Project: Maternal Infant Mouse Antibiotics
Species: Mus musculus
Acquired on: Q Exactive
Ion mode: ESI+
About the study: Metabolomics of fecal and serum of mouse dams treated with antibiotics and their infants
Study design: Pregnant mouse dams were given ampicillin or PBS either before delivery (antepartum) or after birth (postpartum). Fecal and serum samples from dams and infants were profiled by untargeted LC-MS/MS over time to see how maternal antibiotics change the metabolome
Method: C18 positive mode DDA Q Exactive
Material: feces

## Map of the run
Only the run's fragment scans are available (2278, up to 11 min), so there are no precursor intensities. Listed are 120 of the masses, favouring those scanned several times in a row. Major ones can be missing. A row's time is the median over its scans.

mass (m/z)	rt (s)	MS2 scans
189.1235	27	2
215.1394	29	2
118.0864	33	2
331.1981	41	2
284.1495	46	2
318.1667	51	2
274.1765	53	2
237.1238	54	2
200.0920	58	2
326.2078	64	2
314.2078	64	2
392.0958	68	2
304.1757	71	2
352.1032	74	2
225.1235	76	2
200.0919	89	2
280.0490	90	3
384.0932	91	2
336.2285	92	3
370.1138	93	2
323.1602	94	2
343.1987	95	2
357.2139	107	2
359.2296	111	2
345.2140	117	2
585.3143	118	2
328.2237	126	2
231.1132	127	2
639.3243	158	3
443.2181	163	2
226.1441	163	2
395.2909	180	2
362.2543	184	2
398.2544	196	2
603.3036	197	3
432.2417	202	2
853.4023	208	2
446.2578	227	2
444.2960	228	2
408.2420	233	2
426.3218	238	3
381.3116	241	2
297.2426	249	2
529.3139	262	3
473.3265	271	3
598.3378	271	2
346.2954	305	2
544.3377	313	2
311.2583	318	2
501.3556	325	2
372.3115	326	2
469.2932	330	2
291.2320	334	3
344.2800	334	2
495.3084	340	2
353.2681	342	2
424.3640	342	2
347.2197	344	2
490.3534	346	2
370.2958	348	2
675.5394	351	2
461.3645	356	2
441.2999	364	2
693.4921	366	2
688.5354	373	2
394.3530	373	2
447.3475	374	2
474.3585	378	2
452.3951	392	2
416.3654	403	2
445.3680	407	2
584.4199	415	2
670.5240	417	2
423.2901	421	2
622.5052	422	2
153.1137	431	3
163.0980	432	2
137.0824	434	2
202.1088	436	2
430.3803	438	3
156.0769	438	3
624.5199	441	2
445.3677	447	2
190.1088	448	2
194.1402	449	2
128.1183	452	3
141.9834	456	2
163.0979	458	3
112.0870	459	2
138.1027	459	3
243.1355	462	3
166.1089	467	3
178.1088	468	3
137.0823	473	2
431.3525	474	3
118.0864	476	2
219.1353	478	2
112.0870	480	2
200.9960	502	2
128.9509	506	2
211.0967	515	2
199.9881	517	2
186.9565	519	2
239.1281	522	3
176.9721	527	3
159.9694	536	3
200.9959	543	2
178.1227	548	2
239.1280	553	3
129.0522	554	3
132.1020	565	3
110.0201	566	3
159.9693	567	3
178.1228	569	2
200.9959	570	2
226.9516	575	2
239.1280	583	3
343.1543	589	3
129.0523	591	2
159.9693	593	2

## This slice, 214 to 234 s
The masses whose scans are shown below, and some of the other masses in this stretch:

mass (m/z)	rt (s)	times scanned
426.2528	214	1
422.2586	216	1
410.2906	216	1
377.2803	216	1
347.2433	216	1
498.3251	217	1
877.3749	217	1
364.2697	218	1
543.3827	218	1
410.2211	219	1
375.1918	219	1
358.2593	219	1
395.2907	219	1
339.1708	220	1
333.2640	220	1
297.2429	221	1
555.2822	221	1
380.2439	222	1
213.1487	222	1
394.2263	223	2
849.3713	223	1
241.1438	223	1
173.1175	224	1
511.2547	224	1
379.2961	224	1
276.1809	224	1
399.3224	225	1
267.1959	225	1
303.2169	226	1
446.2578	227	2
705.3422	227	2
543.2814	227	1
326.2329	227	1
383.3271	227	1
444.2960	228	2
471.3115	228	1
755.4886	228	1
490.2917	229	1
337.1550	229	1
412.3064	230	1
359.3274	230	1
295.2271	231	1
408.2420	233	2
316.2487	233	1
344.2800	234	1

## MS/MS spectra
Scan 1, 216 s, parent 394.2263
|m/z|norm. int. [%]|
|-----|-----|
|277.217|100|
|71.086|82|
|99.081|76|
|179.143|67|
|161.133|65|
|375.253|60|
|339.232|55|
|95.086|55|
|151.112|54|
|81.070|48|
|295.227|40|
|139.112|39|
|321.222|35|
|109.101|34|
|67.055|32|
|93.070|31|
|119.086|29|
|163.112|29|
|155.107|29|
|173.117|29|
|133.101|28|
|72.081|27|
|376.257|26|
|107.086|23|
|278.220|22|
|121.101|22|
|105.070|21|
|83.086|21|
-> The ion is C18H36NO6S+. This scan alone may not settle the call. Estimated probability 0.95.
Assigned peaks:
- 67.055 C5H7+
- 71.086 C5H11+
- 81.070 C6H9+
- 83.086 C6H11+
- 93.070 C7H9+
- 95.086 C7H11+
- 99.081 C6H11O+
- 105.070 C8H9+
- 107.086 C8H11+
- 109.101 C8H13+
- 119.086 C9H11+
- 133.101 C10H13+
- 139.112 C9H15O+
- 151.112 C10H15O+
- 155.107 C9H15O2+
- 161.133 C12H17+
- 163.112 C11H15O+
- 173.117 C9H17O3+
- 179.143 C12H19O+
- 295.227 C18H31O3+

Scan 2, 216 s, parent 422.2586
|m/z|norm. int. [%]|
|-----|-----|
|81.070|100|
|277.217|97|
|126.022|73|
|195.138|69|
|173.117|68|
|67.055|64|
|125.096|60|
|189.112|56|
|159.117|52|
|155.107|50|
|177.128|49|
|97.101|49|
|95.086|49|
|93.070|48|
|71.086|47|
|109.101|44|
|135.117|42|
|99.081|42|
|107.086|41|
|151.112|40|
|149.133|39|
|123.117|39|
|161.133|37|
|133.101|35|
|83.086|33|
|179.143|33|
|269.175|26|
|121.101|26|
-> A weak lead: FA 18:1;O2 amide of taurine, C20H39NO6S, [M+H]+. Estimated probability 0.72.
Assigned peaks:
- 67.055 C5H7+
- 71.086 C5H11+
- 81.070 C6H9+
- 83.086 C6H11+
- 93.070 C7H9+
- 95.086 C7H11+
- 97.101 C7H13+
- 99.081 C6H11O+
- 107.086 C8H11+
- 109.101 C8H13+
- 123.117 C9H15+
- 125.096 C8H13O+
- 126.022 C2H8NO3S+
- 133.101 C10H13+
- 135.117 C10H15+
- 149.133 C11H17+
- 151.112 C10H15O+
- 155.107 C9H15O2+
- 159.117 C12H15+
- 161.133 C12H17+
- 173.117 C9H17O3+
- 177.128 C12H17O+
- 179.143 C12H19O+
- 189.112 C9H17O4+
- 195.138 C12H19O2+
- 269.175 C15H25O4+
- 277.217 C18H29O2+

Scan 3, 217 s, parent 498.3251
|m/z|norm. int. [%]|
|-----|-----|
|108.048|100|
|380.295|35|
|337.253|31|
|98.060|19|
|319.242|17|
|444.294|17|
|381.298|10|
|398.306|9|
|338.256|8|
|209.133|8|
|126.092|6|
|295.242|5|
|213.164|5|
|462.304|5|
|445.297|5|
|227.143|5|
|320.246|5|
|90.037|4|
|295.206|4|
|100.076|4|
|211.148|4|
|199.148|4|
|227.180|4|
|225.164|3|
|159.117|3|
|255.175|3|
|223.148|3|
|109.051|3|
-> Tentatively CC(CCC(=O)NCCS(C)=O)C1CCC2C3C(O)CC4CC(O)CCC4(C)C3CC(O)C12C (C27H47NO5S, [M+H]+). Estimated probability 0.56. Likely class: Steroids and steroid derivatives.
Assigned peaks:
- 90.037 C3H8NS+
- 98.060 C5H8NO+
- 100.076 C5H10NO+
- 108.048 C3H10NOS+
- 126.092 C7H12NO+
- 209.133 C16H17+
- 213.164 C16H21+
- 227.143 C16H19O+
- 319.242 C24H31+
- 337.253 C24H33O+
- 380.295 C26H38NO+
- 398.306 C26H40NO2+
- 444.294 C27H42NO2S+
- 462.304 C27H44NO3S+
Chance of each structure for C27H47NO5S [M+H]+:
- 0.56 CC(CCC(=O)NCCS(C)=O)C1CCC2C3C(O)CC4CC(O)CCC4(C)C3CC(O)C12C
- 0.44 not listed

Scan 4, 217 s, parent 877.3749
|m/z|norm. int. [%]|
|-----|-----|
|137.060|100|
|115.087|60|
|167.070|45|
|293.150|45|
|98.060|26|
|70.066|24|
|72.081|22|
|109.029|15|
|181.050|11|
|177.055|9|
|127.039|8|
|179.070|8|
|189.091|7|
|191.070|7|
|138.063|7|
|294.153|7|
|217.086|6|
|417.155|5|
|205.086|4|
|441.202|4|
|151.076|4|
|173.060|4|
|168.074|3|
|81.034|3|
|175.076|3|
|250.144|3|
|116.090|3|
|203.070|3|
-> Small ions: 167.070 C9H11O3+, 137.060 C8H9O2+, 127.039 C6H7O3+, 115.087 C5H11N2O+, 109.029 C6H5O2+, 98.060 C5H8NO+, 72.081 C4H10N+, 70.066 C4H8N+. Formula: undetermined. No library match.

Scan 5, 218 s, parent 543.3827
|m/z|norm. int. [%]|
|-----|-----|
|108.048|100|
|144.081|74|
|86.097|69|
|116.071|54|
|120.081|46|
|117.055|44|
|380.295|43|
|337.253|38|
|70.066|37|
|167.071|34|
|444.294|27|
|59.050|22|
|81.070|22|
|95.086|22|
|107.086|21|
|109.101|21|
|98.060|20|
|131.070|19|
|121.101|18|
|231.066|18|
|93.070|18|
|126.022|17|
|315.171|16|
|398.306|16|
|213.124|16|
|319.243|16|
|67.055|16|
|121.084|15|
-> Best ion formula, uncertain: C29H55N2O5S+. This spectrum alone may not be enough to confirm it. Estimated probability 0.61.
Assigned peaks:
- 59.050 C3H7O+
- 67.055 C5H7+
- 70.066 C4H8N+
- 81.070 C6H9+
- 86.097 C5H12N+
- 93.070 C7H9+
- 95.086 C7H11+
- 98.060 C5H8NO+
- 107.086 C8H11+
- 108.048 C3H10NOS+
- 109.101 C8H13+
- 116.071 C5H10NO2+
- 117.055 C5H9O3+
- 120.081 C8H10N+
- 126.022 C2H8NO3S+
- 131.070 C6H11O3+
- 144.081 C10H10N+
- 167.071 C9H11O3+
- 213.124 C10H17N2O3+
- 231.066 C13H11O4+
- 337.253 C16H37N2O3S+
- 380.295 C26H38NO+
- 398.306 C26H40NO2+
- 444.294 C27H42NO2S+

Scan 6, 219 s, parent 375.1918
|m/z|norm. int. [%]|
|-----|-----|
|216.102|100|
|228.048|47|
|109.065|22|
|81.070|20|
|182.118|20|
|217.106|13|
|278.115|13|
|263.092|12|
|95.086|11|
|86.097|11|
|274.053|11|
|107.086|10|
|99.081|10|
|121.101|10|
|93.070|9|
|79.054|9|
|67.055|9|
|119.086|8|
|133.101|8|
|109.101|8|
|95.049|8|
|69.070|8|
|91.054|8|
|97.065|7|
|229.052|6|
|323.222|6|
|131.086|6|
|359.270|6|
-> Ion C20H27N2O5+, likely [M+H]+ of C20H26N2O5; structure open. Estimated probability 0.97. Likely class: Carboxylic acids and derivatives.
Assigned peaks:
- 67.055 C5H7+
- 69.070 C5H9+
- 79.054 C6H7+
- 81.070 C6H9+
- 86.097 C5H12N+
- 91.054 C7H7+
- 93.070 C7H9+
- 95.049 C6H7O+
- 95.086 C7H11+
- 97.065 C6H9O+
- 99.081 C6H11O+
- 107.086 C8H11+
- 109.065 C7H9O+
- 109.101 C8H13+
- 119.086 C9H11+
- 131.086 C10H11+
- 133.101 C10H13+
- 182.118 C10H16NO2+
- 216.102 C13H14NO2+
- 263.092 C14H15O5+
- 278.115 C15H18O5+•

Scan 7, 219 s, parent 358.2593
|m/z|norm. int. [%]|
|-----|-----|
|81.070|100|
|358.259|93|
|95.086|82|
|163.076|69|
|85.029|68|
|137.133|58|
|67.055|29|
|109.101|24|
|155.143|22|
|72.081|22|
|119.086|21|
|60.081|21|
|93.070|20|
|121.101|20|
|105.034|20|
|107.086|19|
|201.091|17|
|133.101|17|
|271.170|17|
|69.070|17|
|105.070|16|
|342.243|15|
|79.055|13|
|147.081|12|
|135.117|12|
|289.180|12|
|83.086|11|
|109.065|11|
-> Level 3: CAR 12:1;O | C19H35NO5 | [M+H]+. The places of the oxygens and of any double bond are not determined.
Assigned peaks:
- 60.081 C3H10N+
- 67.055 C5H7+
- 69.070 C5H9+
- 72.081 C4H10N+
- 79.055 C6H7+
- 81.070 C6H9+
- 83.086 C6H11+
- 85.029 C4H5O2+
- 93.070 C7H9+
- 95.086 C7H11+
- 105.034 C7H5O+
- 105.070 C8H9+
- 107.086 C8H11+
- 109.065 C7H9O+
- 109.101 C8H13+
- 119.086 C9H11+
- 133.101 C10H13+
- 135.117 C10H15+
- 137.133 C10H17+
- 147.081 C10H11O+
- 155.143 C10H19O+
- 163.076 C10H11O2+
- 358.259 C19H36NO5+ precursor

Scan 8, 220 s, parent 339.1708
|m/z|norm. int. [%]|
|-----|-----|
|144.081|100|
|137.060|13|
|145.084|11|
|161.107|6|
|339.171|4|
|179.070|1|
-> Ion C20H23N2O3+, likely [M+H]+ of C20H22N2O3; structure open. Estimated probability 0.93.
Assigned peaks:
- 137.060 C8H9O2+
- 144.081 C10H10N+
- 161.107 C10H13N2+
- 339.171 C20H23N2O3+ precursor
Chance of each structure for C20H22N2O3 [M+H]+:
- 0.21 COc1cc(CCC(=O)NCCc2c[nH]c3ccccc23)ccc1O (in silico)
- 0.79 not listed

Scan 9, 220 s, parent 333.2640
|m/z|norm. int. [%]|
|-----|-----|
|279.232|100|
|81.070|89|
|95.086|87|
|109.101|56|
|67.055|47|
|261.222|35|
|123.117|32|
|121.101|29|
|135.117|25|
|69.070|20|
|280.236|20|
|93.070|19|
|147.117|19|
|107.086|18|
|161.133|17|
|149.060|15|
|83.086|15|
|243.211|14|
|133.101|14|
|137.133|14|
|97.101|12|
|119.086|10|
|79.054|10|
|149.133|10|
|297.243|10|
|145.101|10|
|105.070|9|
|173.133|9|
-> Ion C18H37O5+, likely [M+H]+ of C18H36O5; structure open. Estimated probability 0.96. Likely class: Fatty Acyls.
Assigned peaks:
- 67.055 C5H7+
- 69.070 C5H9+
- 79.054 C6H7+
- 81.070 C6H9+
- 83.086 C6H11+
- 93.070 C7H9+
- 95.086 C7H11+
- 97.101 C7H13+
- 105.070 C8H9+
- 107.086 C8H11+
- 109.101 C8H13+
- 119.086 C9H11+
- 123.117 C9H15+
- 133.101 C10H13+
- 135.117 C10H15+
- 137.133 C10H17+
- 145.101 C11H13+
- 147.117 C11H15+
- 149.133 C11H17+
- 161.133 C12H17+
- 173.133 C13H17+
- 243.211 C18H27+
- 261.222 C18H29O+
- 279.232 C18H31O2+
- 297.243 C18H33O3+
Chance of each structure for C18H36O5 [M+H]+:
- 0.05 CCCCCC(O)C(O)CC(O)CCCCCCCCC(=O)O (in silico)
- 0.04 9,10,13-trihydroxystearic acid, CCCCCC(O)CCC(O)C(O)CCCCCCCC(=O)O
- 0.03 9,12,13-trihydroxyoctadecanoic acid, CCCCCC(O)C(O)CCC(O)CCCCCCCC(=O)O (in silico)
- 0.88 not listed

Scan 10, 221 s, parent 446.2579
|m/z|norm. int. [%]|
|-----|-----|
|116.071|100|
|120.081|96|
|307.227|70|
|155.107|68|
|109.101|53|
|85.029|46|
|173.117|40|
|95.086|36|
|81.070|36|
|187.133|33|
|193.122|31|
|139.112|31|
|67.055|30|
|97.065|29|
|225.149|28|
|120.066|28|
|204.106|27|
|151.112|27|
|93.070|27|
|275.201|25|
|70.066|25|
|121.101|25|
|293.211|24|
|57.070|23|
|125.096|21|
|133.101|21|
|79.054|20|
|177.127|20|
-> Best ion formula, uncertain: C22H40NO6S+. Estimated probability 0.53.
Assigned peaks:
- 57.070 C4H9+
- 67.055 C5H7+
- 70.066 C4H8N+
- 79.054 C6H7+
- 81.070 C6H9+
- 85.029 C4H5O2+
- 93.070 C7H9+
- 95.086 C7H11+
- 97.065 C6H9O+
- 109.101 C8H13+
- 116.071 C5H10NO2+
- 120.066 C4H10NO3+
- 120.081 C8H10N+
- 125.096 C8H13O+
- 133.101 C10H13+
- 139.112 C9H15O+
- 151.112 C10H15O+
- 155.107 C9H15O2+
- 173.117 C9H17O3+
- 177.127 C12H17O+
- 187.133 C10H19O3+
- 193.122 C12H17O2+
- 204.106 C9H18NO2S+
- 225.149 C13H21O3+
- 275.201 C18H27O2+
- 293.211 C18H29O3+
- 307.227 C19H31O3+

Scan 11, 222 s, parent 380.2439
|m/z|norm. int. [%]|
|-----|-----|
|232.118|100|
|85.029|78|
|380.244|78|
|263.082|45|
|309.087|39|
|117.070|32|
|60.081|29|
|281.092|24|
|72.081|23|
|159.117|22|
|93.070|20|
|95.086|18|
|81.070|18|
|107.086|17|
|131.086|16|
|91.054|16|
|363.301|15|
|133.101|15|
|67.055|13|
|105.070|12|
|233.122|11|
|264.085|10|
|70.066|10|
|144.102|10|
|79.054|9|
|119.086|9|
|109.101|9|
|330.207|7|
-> Level 3: CAR 14:4;O | C21H33NO5 | [M+H]+. Only the carbons, unsaturation and extra oxygens of the chain are known.
Assigned peaks:
- 60.081 C3H10N+
- 67.055 C5H7+
- 70.066 C4H8N+
- 72.081 C4H10N+
- 79.054 C6H7+
- 81.070 C6H9+
- 85.029 C4H5O2+
- 91.054 C7H7+
- 93.070 C7H9+
- 95.086 C7H11+
- 105.070 C8H9+
- 107.086 C8H11+
- 109.101 C8H13+
- 117.070 C9H9+
- 119.086 C9H11+
- 131.086 C10H11+
- 133.101 C10H13+
- 144.102 C7H14NO2+
- 159.117 C12H15+
- 232.118 C10H18NO5+
- 330.207 C20H28NO3+
- 380.244 C21H34NO5+ precursor

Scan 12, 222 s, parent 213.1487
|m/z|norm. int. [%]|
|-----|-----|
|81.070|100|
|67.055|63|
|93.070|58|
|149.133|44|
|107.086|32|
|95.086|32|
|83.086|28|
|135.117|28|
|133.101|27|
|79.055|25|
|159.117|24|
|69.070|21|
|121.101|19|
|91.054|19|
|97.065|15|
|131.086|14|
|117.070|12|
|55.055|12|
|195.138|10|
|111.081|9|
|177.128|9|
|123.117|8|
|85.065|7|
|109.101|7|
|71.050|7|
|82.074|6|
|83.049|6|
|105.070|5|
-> The ion is C12H21O3+. Estimated probability 1.00.
Assigned peaks:
- 55.055 C4H7+
- 67.055 C5H7+
- 69.070 C5H9+
- 71.050 C4H7O+
- 79.055 C6H7+
- 81.070 C6H9+
- 83.049 C5H7O+
- 83.086 C6H11+
- 85.065 C5H9O+
- 91.054 C7H7+
- 93.070 C7H9+
- 95.086 C7H11+
- 97.065 C6H9O+
- 105.070 C8H9+
- 107.086 C8H11+
- 109.101 C8H13+
- 111.081 C7H11O+
- 117.070 C9H9+
- 123.117 C9H15+
- 131.086 C10H11+
- 133.101 C10H13+
- 135.117 C10H15+
- 149.133 C11H17+
- 159.117 C12H15+
- 177.128 C12H17O+
- 195.138 C12H19O2+

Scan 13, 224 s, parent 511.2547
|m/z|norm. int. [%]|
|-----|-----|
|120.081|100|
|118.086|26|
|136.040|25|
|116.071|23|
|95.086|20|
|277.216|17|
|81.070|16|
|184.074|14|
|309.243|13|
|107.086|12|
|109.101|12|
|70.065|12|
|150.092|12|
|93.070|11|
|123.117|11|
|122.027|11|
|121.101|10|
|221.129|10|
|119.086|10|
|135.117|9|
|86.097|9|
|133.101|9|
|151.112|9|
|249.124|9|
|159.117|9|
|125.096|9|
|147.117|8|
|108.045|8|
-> Small ions: 159.117 C12H15+, 151.112 C10H15O+, 150.092 C9H12NO+, 147.117 C11H15+, 135.117 C10H15+, 133.101 C10H13+, 125.096 C8H13O+, 123.117 C9H15+, 120.081 C8H10N+, 119.086 C9H11+, 118.086 C5H12NO2+, 116.071 C5H10NO2+, 109.101 C8H13+, 108.045 C6H6NO+, 107.086 C8H11+, 95.086 C7H11+, 93.070 C7H9+, 86.097 C5H12N+, 81.070 C6H9+, 70.065 C4H8N+. Formula: undetermined. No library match.

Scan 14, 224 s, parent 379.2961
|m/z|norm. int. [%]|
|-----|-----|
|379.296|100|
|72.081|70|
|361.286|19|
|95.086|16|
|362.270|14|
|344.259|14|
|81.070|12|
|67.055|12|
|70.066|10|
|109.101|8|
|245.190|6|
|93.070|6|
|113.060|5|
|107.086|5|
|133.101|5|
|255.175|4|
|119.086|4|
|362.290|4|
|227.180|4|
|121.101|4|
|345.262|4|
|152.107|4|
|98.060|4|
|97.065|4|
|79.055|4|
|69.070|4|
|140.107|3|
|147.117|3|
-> The ion is C22H39N2O3+. Estimated probability 0.98.
Assigned peaks:
- 67.055 C5H7+
- 69.070 C5H9+
- 70.066 C4H8N+
- 72.081 C4H10N+
- 79.055 C6H7+
- 81.070 C6H9+
- 93.070 C7H9+
- 95.086 C7H11+
- 97.065 C6H9O+
- 98.060 C5H8NO+
- 107.086 C8H11+
- 109.101 C8H13+
- 113.060 C6H9O2+
- 119.086 C9H11+
- 133.101 C10H13+
- 140.107 C8H14NO+
- 147.117 C11H15+
- 152.107 C9H14NO+
- 245.190 C17H25O+
- 344.259 C22H34NO2+
- 361.286 C22H37N2O2+
- 362.270 C22H36NO3+
- 379.296 C22H39N2O3+ precursor

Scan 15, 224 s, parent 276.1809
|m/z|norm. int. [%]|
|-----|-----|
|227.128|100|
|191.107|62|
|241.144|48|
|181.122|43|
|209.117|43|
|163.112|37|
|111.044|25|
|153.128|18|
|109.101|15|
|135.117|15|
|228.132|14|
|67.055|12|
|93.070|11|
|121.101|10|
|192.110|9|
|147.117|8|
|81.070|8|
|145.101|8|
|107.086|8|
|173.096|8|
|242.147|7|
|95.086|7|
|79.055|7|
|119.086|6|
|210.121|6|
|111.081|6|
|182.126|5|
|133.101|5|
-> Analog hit: 4-Oxododecanedioic acid | O=C(O)CCCCCCCC(=O)CCC(=O)O | [M+NH4]+ | delta +14.0157 | +CH2. Likely C13H22O5, observed as [M+NH4]+. Reads as one more CH2 (methylated form or homolog). The scaffold is a hypothesis.
Assigned peaks:
- 79.055 C6H7+
- 93.070 C7H9+
- 95.086 C7H11+
- 107.086 C8H11+
- 109.101 C8H13+
- 111.044 C6H7O2+
- 111.081 C7H11O+
- 119.086 C9H11+
- 133.101 C10H13+
- 135.117 C10H15+
- 145.101 C11H13+
- 147.117 C11H15+
- 153.128 C10H17O+
- 163.112 C11H15O+
- 173.096 C12H13O+
- 181.122 C11H17O2+
- 191.107 C12H15O2+
- 209.117 C12H17O3+
- 227.128 C12H19O4+
- 241.144 C13H21O4+

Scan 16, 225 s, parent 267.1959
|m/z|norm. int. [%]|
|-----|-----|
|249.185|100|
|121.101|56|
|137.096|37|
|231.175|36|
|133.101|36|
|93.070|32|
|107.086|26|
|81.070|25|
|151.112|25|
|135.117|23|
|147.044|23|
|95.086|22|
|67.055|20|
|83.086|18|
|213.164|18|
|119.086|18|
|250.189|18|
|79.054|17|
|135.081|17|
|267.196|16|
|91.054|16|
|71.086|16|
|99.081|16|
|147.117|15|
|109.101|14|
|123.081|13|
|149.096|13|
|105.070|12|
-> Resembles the [M+H-2H2O]+ spectrum of FA 18:2;O3 (m/z 293.2111); the precursor differs by -C2H2. That gives C16H27O3+. The formula is firmer than the structure.
Assigned peaks:
- 67.055 C5H7+
- 71.086 C5H11+
- 79.054 C6H7+
- 81.070 C6H9+
- 83.086 C6H11+
- 91.054 C7H7+
- 93.070 C7H9+
- 95.086 C7H11+
- 99.081 C6H11O+
- 105.070 C8H9+
- 107.086 C8H11+
- 109.101 C8H13+
- 119.086 C9H11+
- 123.081 C8H11O+
- 133.101 C10H13+
- 135.081 C9H11O+
- 135.117 C10H15+
- 137.096 C9H13O+
- 147.117 C11H15+
- 149.096 C10H13O+
- 151.112 C10H15O+
- 213.164 C16H21+
- 231.175 C16H23O+
- 249.185 C16H25O2+
- 267.196 C16H27O3+ precursor

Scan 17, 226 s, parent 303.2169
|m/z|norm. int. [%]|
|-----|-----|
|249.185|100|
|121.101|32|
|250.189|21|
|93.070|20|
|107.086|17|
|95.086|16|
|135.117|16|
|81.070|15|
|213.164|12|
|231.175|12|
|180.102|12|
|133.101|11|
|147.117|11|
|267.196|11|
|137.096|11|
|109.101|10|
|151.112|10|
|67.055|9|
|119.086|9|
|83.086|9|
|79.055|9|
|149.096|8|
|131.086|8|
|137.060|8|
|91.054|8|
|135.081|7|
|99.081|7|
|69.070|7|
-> Level 3: related to the [M+H]+ ion of 13,14-dihydro Prostaglandin F1-alpha, CCCCCC(O)CCC1C(O)CC(O)C1CCCCCCC(=O)O, with -C4H8 (-56.0626 Da). Ion C16H31O5+, neutral C16H30O5. The formula is firmer than the structure.
Assigned peaks:
- 67.055 C5H7+
- 69.070 C5H9+
- 79.055 C6H7+
- 81.070 C6H9+
- 83.086 C6H11+
- 91.054 C7H7+
- 93.070 C7H9+
- 95.086 C7H11+
- 99.081 C6H11O+
- 107.086 C8H11+
- 109.101 C8H13+
- 119.086 C9H11+
- 131.086 C10H11+
- 133.101 C10H13+
- 135.117 C10H15+
- 147.117 C11H15+
- 213.164 C16H21+
- 231.175 C16H23O+
- 249.185 C16H25O2+
- 267.196 C16H27O3+

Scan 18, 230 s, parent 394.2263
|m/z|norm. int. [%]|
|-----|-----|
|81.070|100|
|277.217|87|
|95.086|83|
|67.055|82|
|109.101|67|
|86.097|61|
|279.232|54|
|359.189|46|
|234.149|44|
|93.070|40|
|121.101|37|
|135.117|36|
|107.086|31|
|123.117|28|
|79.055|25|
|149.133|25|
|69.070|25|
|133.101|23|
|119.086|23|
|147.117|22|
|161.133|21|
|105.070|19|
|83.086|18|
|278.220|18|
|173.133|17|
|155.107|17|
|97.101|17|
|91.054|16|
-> The ion is C18H36NO6S+. Estimated probability 0.97. Likely class: Fatty Acyls.
Assigned peaks:
- 67.055 C5H7+
- 69.070 C5H9+
- 79.055 C6H7+
- 81.070 C6H9+
- 83.086 C6H11+
- 91.054 C7H7+
- 93.070 C7H9+
- 95.086 C7H11+
- 97.101 C7H13+
- 105.070 C8H9+
- 107.086 C8H11+
- 109.101 C8H13+
- 119.086 C9H11+
- 123.117 C9H15+
- 133.101 C10H13+
- 135.117 C10H15+
- 147.117 C11H15+
- 149.133 C11H17+
- 155.107 C9H15O2+
- 161.133 C12H17+
- 173.133 C13H17+
- 359.189 C18H31O5S+

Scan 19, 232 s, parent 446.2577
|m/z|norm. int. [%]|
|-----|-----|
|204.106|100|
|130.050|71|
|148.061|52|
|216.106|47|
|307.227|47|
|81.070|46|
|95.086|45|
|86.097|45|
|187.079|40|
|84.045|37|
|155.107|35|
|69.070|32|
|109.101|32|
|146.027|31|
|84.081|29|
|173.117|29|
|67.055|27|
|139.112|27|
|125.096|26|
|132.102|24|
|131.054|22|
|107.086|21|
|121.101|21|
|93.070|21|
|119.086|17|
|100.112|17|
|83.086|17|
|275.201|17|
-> Ion C22H40NO6S+, likely [M+H]+ of C22H39NO6S; structure open. Estimated probability 0.82.
Assigned peaks:
- 67.055 C5H7+
- 69.070 C5H9+
- 81.070 C6H9+
- 83.086 C6H11+
- 84.045 C4H6NO+
- 84.081 C5H10N+
- 86.097 C5H12N+
- 93.070 C7H9+
- 95.086 C7H11+
- 100.112 C6H14N+
- 107.086 C8H11+
- 109.101 C8H13+
- 119.086 C9H11+
- 125.096 C8H13O+
- 130.050 C5H8NO3+
- 132.102 C6H14NO2+
- 139.112 C9H15O+
- 146.027 C5H8NO2S+
- 148.061 C5H10NO4+
- 155.107 C9H15O2+
- 173.117 C9H17O3+
- 187.079 C9H15O2S+
- 204.106 C9H18NO2S+
- 216.106 C10H18NO2S+
- 275.201 C18H27O2+
- 307.227 C19H31O3+

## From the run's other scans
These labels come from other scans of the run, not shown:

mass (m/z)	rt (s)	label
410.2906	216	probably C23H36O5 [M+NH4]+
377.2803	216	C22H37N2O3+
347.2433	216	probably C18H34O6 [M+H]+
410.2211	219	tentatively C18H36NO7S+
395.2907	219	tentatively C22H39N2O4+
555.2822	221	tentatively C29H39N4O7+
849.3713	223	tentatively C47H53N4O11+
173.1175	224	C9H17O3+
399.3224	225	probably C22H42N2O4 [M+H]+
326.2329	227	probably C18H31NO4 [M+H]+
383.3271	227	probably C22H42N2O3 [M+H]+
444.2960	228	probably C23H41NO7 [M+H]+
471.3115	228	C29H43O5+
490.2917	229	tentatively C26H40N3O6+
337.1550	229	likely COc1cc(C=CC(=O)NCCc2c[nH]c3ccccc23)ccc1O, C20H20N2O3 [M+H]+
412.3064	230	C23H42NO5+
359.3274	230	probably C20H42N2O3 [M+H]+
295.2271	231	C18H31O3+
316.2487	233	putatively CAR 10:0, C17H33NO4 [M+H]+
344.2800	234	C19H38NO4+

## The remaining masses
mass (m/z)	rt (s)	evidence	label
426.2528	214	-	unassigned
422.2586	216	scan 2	tentatively FA 18:1;O2 amide of taurine, C20H39NO6S [M+H]+
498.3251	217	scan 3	tentatively CC(CCC(=O)NCCS(C)=O)C1CCC2C3C(O)CC4CC(O)CCC4(C)C3CC(O)C12C, C27H47NO5S [M+H]+
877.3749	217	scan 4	unassigned
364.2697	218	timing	probably [M+NH4]+ of the molecule that gives 347.2433 (C18H34O6)
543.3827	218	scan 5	tentatively C29H55N2O5S+
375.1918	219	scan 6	probably C20H26N2O5 [M+H]+
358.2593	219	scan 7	CAR 12:1;O, C19H35NO5 [M+H]+
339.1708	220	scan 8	probably C20H22N2O3 [M+H]+
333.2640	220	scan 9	probably C18H36O5 [M+H]+
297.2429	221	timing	probably [M+H-2H2O]+ of the molecule that gives 333.2640 (C18H36O5)
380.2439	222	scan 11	CAR 14:4;O, C21H33NO5 [M+H]+
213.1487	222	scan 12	C12H21O3+
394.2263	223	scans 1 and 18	probably C18H36NO6S+
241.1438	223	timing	probably [M+H-H2O]+ of the molecule that gives 276.1809 (C13H22O5)
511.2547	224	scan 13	unassigned
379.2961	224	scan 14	C22H39N2O3+
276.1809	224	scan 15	probably C13H22O5 [M+NH4]+
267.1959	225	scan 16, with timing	probably [M+H-2H2O]+ of the molecule that gives 303.2169 (C16H30O5)
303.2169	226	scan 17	probably C16H30O5 [M+H]+
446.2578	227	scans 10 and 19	probably C22H39NO6S [M+H]+
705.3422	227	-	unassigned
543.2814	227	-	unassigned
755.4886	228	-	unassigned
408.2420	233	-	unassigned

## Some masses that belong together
- At 216 s, 2 masses probably come from one molecule, C18H34O6: 347.2433 [M+H]+ and 364.2697 [M+NH4]+.
- At 220 s, 2 masses probably come from one molecule, C18H36O5: 333.2640 [M+H]+ and 297.2429 [M+H-2H2O]+.
- At 224 s, 2 masses probably come from one molecule, C13H22O5: 276.1809 [M+NH4]+ and 241.1438 [M+H-H2O]+.
- At 226 s, 2 masses probably come from one molecule, C16H30O5: 303.2169 [M+H]+ and 267.1959 [M+H-2H2O]+.